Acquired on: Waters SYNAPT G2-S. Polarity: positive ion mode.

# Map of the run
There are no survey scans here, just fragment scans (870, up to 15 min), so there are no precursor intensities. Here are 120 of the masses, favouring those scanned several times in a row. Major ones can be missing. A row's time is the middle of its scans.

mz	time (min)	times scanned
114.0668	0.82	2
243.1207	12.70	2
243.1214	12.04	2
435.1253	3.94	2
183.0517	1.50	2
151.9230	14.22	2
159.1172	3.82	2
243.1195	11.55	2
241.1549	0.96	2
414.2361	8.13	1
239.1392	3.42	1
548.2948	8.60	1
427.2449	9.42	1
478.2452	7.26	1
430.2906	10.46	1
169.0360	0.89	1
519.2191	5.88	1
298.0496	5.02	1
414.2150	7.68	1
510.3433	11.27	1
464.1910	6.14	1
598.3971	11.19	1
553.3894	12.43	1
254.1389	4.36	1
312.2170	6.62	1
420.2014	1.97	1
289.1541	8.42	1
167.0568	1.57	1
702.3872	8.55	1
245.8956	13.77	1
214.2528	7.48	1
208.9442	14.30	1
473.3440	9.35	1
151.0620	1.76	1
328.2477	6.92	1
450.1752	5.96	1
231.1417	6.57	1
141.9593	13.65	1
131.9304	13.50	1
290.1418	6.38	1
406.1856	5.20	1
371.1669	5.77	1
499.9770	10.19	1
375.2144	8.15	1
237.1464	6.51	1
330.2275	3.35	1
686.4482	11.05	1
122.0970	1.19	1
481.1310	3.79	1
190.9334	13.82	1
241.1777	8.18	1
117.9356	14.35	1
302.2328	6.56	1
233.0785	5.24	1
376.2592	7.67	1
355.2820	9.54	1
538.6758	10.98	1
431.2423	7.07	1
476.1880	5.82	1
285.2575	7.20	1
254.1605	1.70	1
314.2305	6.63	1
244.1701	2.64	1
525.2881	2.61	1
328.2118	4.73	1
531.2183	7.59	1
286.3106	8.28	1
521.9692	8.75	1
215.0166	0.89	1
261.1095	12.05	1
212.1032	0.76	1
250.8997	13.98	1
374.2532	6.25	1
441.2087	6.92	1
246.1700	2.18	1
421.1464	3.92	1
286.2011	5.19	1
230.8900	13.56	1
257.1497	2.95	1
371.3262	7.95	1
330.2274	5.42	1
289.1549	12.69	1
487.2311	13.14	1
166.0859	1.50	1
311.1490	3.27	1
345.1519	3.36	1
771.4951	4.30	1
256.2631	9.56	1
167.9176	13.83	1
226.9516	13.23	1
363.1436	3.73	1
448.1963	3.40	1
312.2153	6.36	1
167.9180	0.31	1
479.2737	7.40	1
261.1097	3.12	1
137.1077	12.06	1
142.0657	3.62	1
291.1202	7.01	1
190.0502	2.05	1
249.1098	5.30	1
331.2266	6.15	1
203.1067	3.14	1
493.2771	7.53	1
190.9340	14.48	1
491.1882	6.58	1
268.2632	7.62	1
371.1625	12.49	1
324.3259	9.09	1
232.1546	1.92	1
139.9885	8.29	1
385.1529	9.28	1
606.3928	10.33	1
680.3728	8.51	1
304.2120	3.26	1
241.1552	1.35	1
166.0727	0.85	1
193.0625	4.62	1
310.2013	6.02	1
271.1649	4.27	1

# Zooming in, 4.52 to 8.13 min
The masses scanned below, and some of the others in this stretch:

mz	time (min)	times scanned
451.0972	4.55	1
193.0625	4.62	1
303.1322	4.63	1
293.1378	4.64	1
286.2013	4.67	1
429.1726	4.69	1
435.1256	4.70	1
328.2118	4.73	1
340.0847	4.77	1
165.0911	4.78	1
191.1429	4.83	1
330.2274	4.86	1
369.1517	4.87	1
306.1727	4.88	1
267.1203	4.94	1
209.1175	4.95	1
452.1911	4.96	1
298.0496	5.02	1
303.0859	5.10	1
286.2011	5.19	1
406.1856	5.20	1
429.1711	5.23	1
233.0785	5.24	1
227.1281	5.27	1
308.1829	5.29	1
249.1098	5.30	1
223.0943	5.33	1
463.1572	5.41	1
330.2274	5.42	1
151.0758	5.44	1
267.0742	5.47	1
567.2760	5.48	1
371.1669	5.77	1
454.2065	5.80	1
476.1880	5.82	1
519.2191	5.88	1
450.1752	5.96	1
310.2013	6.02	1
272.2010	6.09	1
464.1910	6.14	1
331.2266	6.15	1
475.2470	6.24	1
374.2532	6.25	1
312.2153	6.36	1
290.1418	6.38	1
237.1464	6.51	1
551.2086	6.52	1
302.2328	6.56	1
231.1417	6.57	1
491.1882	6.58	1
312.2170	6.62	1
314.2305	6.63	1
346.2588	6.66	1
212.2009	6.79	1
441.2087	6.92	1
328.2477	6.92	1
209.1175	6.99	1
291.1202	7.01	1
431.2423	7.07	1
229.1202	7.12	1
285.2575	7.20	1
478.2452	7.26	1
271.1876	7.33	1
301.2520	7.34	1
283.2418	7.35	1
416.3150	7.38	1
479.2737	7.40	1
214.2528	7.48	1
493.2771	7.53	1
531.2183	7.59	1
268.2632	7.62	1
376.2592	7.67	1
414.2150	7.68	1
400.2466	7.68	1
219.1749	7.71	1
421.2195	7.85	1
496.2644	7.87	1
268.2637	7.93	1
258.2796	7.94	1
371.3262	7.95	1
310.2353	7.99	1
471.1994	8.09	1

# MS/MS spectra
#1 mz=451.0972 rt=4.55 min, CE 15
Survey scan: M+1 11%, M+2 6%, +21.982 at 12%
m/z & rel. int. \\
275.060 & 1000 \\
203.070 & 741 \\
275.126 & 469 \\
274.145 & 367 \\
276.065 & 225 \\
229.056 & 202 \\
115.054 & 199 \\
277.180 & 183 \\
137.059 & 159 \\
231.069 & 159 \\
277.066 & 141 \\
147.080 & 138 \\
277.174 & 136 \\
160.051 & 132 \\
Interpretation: Tentative composition C19H24KO10+. This ion alone may not settle the call.
Peak formulas, by exact mass: 275.126: C16H19O4+ (C3H5KO6 lost); 231.069: C6H15O9+; 229.056: C6H13O9+; 203.070: C12H11O3+; 147.080: C10H11O+; 137.059: C8H9O2+; 115.054: C9H7+

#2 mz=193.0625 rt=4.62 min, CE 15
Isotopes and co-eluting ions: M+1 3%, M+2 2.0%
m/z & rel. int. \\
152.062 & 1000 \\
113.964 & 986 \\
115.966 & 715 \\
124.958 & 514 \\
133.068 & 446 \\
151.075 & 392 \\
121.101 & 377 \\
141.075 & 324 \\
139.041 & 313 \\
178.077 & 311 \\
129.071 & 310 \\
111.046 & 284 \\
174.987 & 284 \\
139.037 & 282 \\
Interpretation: Likely multiply charged ion. This ion alone may not settle the call.

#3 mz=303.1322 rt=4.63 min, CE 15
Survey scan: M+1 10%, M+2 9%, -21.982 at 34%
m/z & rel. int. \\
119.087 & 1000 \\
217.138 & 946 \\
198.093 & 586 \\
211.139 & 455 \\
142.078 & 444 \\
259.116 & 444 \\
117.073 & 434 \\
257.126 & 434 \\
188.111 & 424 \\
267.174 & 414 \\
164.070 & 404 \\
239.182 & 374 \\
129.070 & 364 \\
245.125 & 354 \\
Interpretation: Tentative composition C14H20N2NaO4+. This ion alone may not settle the call. Some main peaks are unassigned, so the spectrum may be mixed.

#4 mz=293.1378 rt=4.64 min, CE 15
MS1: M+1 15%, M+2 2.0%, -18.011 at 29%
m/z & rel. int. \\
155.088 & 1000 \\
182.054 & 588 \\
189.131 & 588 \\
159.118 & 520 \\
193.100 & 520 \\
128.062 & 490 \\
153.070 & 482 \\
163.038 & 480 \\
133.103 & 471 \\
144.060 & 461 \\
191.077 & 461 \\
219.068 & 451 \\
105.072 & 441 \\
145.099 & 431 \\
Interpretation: Tentative composition C16H21O5+. Some main peaks are unassigned, so the spectrum may be mixed.

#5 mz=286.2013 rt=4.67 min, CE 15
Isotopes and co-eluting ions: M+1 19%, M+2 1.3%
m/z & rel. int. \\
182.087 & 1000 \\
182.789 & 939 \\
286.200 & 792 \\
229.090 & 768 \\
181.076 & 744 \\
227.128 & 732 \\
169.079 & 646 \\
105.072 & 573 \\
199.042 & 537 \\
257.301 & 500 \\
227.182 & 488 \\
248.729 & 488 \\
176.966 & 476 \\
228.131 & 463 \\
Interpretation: The ion is C15H28NO4+. This scan alone may not settle the call. Some main peaks are unassigned, so the spectrum may be mixed.

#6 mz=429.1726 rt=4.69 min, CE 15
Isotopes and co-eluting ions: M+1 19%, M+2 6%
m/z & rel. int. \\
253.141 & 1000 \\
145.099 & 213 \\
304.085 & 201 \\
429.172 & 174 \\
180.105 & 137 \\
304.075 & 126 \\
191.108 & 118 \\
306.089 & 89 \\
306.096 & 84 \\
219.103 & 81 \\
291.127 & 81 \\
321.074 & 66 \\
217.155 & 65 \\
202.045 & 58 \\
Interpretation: The ion is C18H30NaO10+. This scan alone may not settle the call.
Peak formulas, by exact mass: 429.172: C18H30NaO10+ (precursor); 253.141: C12H22NaO4+ (C6H8O6 lost); 219.103: C13H15O3+; 217.155: C13H22NaO+; 191.108: C12H15O2+

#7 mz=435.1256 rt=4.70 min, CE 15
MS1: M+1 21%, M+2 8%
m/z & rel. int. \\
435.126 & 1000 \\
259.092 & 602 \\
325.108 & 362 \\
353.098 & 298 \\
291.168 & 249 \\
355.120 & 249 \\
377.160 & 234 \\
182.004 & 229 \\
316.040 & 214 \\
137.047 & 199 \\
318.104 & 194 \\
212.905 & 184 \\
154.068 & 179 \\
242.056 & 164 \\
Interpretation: The ion is C19H24NaO10+. This ion alone may not settle the call.

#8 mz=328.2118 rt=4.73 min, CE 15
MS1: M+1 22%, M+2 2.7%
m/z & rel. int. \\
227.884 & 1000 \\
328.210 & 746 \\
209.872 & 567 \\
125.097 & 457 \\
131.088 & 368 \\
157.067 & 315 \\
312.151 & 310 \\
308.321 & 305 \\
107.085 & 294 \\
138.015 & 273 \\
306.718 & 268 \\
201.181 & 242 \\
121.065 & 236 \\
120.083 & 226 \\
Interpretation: Tentative composition C17H30NO5+. This spectrum alone may not be enough to confirm it. Some main peaks are unassigned, so the spectrum may be mixed.

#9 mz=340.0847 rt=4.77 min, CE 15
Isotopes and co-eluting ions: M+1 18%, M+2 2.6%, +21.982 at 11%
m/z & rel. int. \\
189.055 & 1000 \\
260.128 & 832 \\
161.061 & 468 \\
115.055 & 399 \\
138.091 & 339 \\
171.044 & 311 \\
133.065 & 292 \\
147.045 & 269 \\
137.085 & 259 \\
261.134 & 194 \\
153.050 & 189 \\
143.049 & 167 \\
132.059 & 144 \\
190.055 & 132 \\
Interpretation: Tentative composition C15H18NO6S+.
Peak formulas, by exact mass: 260.128: C15H18NO3+ (SO3 lost); 189.055: C11H9O3+ (C4H9NO3S lost); 171.044: C11H7O2+ (C4H11NO4S lost); 161.061: C10H9O2+ (C5H9NO4S lost); 147.045: C9H7O2+ (C6H11NO4S lost); 143.049: C10H7O+ (C5H11NO5S lost); 138.091: C8H12NO+; 133.065: C9H9O+; 115.055: C9H7+
Possible structures for C15H19NO7S [M+H-H2O]+ (probability): COc1cc(C=CC(=O)O)cc(S(=O)(=O)N2CCOCC2)c1OC, p=20%; not listed, p=80%

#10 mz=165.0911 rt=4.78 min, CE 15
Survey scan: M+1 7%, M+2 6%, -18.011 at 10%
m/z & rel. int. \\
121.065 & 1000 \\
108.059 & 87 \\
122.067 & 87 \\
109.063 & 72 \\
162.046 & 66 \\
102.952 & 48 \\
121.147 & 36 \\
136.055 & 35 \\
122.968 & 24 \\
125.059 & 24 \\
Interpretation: Tentative composition C10H13O2+. This scan alone may not settle the call.
Peak formulas, by exact mass: 121.065: C8H9O+ (C2H4O lost)
Possible structures for C10H12O2 [M+H]+ (probability): spiro[1,3-dioxolane-2,3'-2,6-dihydro-1H-pentalene], C1=CC2=C(C1)CCC21OCCO1, p=7%; 1-(3-ethenylphenoxy)ethanol, C=Cc1cccc(OC(C)O)c1, p=5%; Anethole oxide, COc1ccc(C2OC2C)cc1, p=4%; not listed, p=84%

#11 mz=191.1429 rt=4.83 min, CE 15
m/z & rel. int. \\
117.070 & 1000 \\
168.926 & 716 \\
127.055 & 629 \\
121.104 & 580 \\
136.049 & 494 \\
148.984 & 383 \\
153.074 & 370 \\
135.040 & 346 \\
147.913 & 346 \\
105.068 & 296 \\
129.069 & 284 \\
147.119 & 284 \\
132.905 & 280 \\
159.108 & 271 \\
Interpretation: Tentative composition C13H19O+. Some main peaks are unassigned, so the spectrum may be mixed. The spectrum may be mixed.

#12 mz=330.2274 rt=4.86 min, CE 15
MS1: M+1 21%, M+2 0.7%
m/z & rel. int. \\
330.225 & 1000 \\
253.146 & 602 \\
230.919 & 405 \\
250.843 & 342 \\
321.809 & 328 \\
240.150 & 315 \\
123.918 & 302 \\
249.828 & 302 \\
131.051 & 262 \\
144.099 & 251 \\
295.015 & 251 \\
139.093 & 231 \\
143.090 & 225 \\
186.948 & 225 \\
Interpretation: The ion is C17H32NO5+. This scan alone may not settle the call. Some main peaks are unassigned, so the spectrum may be mixed.

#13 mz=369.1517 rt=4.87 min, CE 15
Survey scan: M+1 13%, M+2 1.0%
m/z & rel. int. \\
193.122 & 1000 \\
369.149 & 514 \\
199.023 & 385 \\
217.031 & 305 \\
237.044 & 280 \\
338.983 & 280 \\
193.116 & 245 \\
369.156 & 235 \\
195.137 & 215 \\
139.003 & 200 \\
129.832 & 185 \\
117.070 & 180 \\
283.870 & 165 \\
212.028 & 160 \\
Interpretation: Tentative composition C16H26NaO8+. This scan alone may not settle the call.

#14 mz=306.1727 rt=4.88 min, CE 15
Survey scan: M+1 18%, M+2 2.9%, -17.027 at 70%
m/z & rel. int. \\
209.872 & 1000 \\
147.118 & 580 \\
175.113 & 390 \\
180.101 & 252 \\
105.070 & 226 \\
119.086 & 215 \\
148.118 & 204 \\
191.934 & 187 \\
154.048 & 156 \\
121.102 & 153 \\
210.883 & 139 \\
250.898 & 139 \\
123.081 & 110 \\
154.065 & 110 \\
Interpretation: Tentative composition C17H24NO4+. This scan alone may not settle the call. Some main peaks are unassigned, so the spectrum may be mixed.

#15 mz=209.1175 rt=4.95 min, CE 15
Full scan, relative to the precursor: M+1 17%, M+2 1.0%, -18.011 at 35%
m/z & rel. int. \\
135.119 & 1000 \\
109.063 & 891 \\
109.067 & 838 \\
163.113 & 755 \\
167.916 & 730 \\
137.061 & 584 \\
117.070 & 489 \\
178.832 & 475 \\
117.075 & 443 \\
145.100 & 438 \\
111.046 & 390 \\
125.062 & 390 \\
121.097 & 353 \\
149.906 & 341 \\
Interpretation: The ion is C12H17O3+. Some main peaks are unassigned, so the spectrum may be mixed.

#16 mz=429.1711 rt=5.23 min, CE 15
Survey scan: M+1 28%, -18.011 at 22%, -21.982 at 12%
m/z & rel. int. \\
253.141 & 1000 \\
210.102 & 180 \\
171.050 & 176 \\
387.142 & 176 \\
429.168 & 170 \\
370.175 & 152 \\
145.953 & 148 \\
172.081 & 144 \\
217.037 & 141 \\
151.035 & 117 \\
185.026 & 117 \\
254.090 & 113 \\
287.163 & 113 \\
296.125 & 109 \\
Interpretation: Neutral losses: C6H8O6 to 253.141.

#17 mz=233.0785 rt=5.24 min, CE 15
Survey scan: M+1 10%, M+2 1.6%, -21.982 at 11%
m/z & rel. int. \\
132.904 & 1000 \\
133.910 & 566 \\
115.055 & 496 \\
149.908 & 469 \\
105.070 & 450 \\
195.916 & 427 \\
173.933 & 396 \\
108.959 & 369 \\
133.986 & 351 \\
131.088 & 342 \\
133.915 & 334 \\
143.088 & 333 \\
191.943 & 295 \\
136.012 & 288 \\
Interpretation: Likely inorganic or metal-containing ion. This scan alone may not settle the call.

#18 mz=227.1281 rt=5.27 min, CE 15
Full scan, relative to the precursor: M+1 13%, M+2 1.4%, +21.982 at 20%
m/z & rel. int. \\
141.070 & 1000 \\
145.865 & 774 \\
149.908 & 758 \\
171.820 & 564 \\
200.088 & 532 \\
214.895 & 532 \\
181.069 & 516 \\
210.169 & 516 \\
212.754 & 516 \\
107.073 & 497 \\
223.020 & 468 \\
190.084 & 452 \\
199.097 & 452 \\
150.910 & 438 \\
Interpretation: Tentative composition C12H19O4+. This ion alone may not settle the call. Some main peaks are unassigned, so the spectrum may be mixed.

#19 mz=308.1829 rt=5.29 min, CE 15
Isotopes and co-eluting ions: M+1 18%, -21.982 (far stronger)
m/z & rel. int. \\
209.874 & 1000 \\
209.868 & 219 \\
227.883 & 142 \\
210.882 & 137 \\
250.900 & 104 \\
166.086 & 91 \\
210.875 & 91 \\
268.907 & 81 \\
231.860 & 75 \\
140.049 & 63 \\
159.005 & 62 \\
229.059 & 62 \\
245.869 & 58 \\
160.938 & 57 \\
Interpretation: Tentative composition C15H27NNaO4+. This ion alone may not settle the call. Some main peaks are unassigned, so the spectrum may be mixed.

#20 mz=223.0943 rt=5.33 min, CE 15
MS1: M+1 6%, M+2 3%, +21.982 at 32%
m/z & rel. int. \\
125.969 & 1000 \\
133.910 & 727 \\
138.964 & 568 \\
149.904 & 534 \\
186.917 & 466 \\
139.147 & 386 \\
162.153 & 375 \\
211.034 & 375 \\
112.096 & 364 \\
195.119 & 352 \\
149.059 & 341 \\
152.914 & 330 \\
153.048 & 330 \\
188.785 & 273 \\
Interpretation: Tentative composition C12H15O4+. This scan alone may not settle the call. Some main peaks are unassigned, so the spectrum may be mixed.

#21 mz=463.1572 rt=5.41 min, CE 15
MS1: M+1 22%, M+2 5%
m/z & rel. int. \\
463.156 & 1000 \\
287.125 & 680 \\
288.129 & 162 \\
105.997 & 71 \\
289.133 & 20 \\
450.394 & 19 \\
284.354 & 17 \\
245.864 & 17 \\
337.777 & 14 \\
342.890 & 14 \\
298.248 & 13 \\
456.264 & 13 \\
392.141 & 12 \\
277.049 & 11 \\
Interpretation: Tentative composition C21H28NaO10+. This scan alone may not settle the call.
Peak formulas, by exact mass: 463.156: C21H28NaO10+ (precursor); 287.125: C15H20NaO4+ (C6H8O6 lost)

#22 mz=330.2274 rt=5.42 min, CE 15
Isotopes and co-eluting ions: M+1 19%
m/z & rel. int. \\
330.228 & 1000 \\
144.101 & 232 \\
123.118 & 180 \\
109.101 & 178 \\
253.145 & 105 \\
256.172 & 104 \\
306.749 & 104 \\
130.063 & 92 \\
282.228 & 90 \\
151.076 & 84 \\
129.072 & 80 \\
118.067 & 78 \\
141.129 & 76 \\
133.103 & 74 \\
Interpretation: Tentative composition C17H32NO5+.

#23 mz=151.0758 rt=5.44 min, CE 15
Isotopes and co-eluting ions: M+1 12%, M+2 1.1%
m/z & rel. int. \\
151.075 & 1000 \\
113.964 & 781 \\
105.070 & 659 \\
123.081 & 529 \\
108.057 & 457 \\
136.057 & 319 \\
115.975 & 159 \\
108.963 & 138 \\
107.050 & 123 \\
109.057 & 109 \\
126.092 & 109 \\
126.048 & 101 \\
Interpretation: Tentative composition C9H11O2+.
Peak formulas, by exact mass: 151.075: C9H11O2+ (precursor); 123.081: C8H11O+ (CO lost); 107.050: C7H7O+ (C2H4O lost); 105.070: C8H9+ (CH2O2 lost)
Possible structures for C9H10O2 [M+H]+ (probability): CC1=CC(=O)C(C)=C(C)C1=O, p=12%; 2-(2-methylpropylidene)cyclopent-4-ene-1,3-dione, CC(C)C=C1C(=O)C=CC1=O, p=5%; 6-propan-2-ylidenecyclohex-3-ene-1,2-dione, CC(C)=C1CC=CC(=O)C1=O, p=5%; not listed, p=78%

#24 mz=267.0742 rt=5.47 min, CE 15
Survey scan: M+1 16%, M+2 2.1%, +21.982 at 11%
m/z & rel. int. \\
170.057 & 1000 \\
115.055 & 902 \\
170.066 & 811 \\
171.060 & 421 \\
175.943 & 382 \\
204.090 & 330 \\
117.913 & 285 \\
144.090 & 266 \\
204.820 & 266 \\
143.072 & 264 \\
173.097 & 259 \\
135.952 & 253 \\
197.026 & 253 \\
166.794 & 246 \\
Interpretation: Tentative composition C13H12N2NaO3+. This scan alone may not settle the call. Some main peaks are unassigned, so the spectrum may be mixed.

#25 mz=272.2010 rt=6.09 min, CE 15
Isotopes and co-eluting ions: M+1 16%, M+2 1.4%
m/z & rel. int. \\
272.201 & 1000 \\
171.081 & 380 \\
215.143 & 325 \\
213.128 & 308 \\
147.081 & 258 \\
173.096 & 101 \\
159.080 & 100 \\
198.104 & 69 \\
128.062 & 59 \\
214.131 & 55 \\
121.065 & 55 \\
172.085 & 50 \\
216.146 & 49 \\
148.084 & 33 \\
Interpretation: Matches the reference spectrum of Dextromethorphan. Formula C18H25NO, ion [M+H]+, structure COc1ccc2c(c1)C13CCCCC1C(C2)N(C)CC3. Belongs to Morphinans.
Peak formulas, by exact mass: 272.201: C18H26NO+ (precursor); 215.143: C15H19O+ (C3H7N lost); 213.128: C15H17O+ (C3H9N lost); 173.096: C12H13O+ (C6H13N lost); 171.081: C12H11O+ (C6H15N lost); 159.080: C11H11O+ (C7H15N lost); 147.081: C10H11O+ (C8H15N lost); 121.065: C8H9O+ methoxybenzyl

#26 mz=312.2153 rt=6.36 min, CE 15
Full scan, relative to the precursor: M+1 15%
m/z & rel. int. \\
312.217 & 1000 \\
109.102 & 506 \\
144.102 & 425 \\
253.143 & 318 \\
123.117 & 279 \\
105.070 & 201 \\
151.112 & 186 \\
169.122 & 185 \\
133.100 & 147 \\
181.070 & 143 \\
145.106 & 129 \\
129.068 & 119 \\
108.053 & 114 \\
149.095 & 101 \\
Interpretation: Tentative composition C17H30NO4+.
Peak formulas, by exact mass: 312.217: C17H30NO4+ (precursor); 253.143: C14H21O4+ (C3H9N lost); 169.122: C10H17O2+ (C7H13NO2 lost); 151.112: C10H15O+ (C7H15NO3 lost); 144.102: C7H14NO2+ (C10H16O2 lost); 133.100: C10H13+ (C7H17NO4 lost); 123.117: C9H15+ (C8H15NO4 lost); 109.102: C8H13+; 105.070: C8H9+

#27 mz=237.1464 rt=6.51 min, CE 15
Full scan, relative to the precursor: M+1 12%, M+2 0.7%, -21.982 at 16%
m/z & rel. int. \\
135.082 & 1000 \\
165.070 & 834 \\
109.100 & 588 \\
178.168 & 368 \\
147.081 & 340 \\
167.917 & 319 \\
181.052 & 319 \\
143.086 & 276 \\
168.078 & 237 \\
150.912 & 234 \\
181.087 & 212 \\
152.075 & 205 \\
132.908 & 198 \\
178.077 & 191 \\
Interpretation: Tentative composition C14H21O3+. This spectrum alone may not be enough to confirm it. Some main peaks are unassigned, so the spectrum may be mixed.

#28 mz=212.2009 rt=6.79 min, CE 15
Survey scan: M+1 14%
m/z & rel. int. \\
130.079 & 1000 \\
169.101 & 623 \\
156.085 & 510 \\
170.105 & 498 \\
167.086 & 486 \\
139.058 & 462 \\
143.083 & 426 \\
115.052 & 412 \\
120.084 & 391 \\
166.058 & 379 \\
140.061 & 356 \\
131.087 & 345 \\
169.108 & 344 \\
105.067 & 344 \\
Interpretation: Tentative composition C13H26NO+. Some main peaks are unassigned, so the spectrum may be mixed.

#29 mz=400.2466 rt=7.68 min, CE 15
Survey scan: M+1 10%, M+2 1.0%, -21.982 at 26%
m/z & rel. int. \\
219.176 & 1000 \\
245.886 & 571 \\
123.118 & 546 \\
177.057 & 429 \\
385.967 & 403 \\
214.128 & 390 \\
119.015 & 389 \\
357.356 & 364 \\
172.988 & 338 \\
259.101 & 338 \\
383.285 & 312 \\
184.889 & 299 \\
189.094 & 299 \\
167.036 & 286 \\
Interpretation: Small ions: 123.118 C9H15+.

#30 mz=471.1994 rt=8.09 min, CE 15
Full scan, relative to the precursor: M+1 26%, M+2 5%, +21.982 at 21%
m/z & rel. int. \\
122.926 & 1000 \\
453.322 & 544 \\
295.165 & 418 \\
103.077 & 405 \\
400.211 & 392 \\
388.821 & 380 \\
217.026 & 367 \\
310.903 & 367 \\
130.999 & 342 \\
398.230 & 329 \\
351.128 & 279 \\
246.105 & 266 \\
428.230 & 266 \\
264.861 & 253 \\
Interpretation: Neutral losses: C6H8O6 to 295.165. Small ions: 103.077 C5H11O2+.

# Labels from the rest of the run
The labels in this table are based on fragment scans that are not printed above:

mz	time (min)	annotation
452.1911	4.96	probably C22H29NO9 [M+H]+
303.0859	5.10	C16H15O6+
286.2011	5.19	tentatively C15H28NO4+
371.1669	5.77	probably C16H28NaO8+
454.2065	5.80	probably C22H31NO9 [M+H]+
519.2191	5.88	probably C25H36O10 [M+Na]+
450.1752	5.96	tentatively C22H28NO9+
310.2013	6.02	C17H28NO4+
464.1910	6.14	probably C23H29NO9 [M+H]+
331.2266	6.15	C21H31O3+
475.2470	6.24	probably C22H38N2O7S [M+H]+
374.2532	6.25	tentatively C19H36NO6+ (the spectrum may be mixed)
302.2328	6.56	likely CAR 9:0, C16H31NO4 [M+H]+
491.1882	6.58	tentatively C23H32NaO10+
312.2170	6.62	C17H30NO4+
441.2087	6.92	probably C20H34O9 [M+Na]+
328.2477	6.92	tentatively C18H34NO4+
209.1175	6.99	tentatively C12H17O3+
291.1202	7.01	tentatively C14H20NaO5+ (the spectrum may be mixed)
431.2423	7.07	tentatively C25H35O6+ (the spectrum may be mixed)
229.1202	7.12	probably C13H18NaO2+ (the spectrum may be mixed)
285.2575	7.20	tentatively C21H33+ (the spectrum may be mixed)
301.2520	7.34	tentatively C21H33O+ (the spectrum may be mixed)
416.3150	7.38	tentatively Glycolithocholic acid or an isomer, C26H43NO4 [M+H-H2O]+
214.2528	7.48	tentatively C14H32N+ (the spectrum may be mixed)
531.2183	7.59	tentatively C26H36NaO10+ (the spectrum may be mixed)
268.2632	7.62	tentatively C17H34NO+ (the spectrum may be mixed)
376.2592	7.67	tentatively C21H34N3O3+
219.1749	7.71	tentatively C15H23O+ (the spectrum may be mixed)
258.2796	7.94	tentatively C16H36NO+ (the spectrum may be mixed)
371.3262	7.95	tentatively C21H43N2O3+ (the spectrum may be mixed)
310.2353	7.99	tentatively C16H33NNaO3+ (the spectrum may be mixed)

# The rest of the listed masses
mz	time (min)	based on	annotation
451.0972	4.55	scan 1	tentatively C19H24KO10+
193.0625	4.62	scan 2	probably a multiply charged ion
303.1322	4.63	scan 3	tentatively C14H20N2NaO4+ (the spectrum may be mixed)
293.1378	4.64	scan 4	tentatively C16H21O5+ (the spectrum may be mixed)
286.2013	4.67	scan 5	probably C15H28NO4+ (the spectrum may be mixed)
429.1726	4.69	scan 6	probably C18H30NaO10+
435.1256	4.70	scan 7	probably C19H24NaO10+
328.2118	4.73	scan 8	tentatively C17H30NO5+ (the spectrum may be mixed)
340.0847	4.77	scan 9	tentatively C15H18NO6S+
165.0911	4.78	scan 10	tentatively C10H13O2+
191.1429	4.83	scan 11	tentatively C13H19O+ (the spectrum may be mixed)
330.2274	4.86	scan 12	probably C17H32NO5+ (the spectrum may be mixed)
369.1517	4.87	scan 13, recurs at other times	tentatively C16H26NaO8+ (perhaps background, or a peak's tail)
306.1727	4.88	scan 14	tentatively C17H24NO4+ (the spectrum may be mixed)
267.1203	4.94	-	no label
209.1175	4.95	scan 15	probably C12H17O3+ (the spectrum may be mixed)
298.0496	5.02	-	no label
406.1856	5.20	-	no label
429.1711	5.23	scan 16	no label
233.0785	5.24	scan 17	probably an inorganic or metal-containing ion
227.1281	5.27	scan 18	tentatively C12H19O4+ (the spectrum may be mixed)
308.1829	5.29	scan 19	tentatively C15H27NNaO4+ (the spectrum may be mixed)
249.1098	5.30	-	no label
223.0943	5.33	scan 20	tentatively C12H15O4+ (the spectrum may be mixed)
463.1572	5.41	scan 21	tentatively C21H28NaO10+
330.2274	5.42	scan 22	tentatively C17H32NO5+
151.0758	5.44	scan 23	tentatively C9H11O2+
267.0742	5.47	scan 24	tentatively C13H12N2NaO3+ (the spectrum may be mixed)
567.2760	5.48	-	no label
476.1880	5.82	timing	probably [M+Na]+ of the molecule that gives 454.2065 (C22H31NO9)
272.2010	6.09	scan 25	putatively Dextromethorphan, C18H25NO [M+H]+
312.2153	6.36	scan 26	tentatively C17H30NO4+
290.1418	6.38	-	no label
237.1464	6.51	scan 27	tentatively C14H21O3+ (the spectrum may be mixed)
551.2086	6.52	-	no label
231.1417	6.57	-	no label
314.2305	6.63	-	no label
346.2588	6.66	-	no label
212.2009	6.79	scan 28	tentatively C13H26NO+ (the spectrum may be mixed)
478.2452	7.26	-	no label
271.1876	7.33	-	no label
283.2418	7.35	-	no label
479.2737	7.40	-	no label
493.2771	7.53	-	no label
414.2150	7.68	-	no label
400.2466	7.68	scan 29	no label
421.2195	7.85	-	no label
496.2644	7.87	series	likely a PEG-type polymer or detergent, one of a series with steps of C2H4O
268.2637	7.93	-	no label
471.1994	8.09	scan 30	no label

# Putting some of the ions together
- At 5.80 min, 2 masses probably come from one molecule, C22H31NO9: 454.2065 [M+H]+ and 476.1880 [M+Na]+.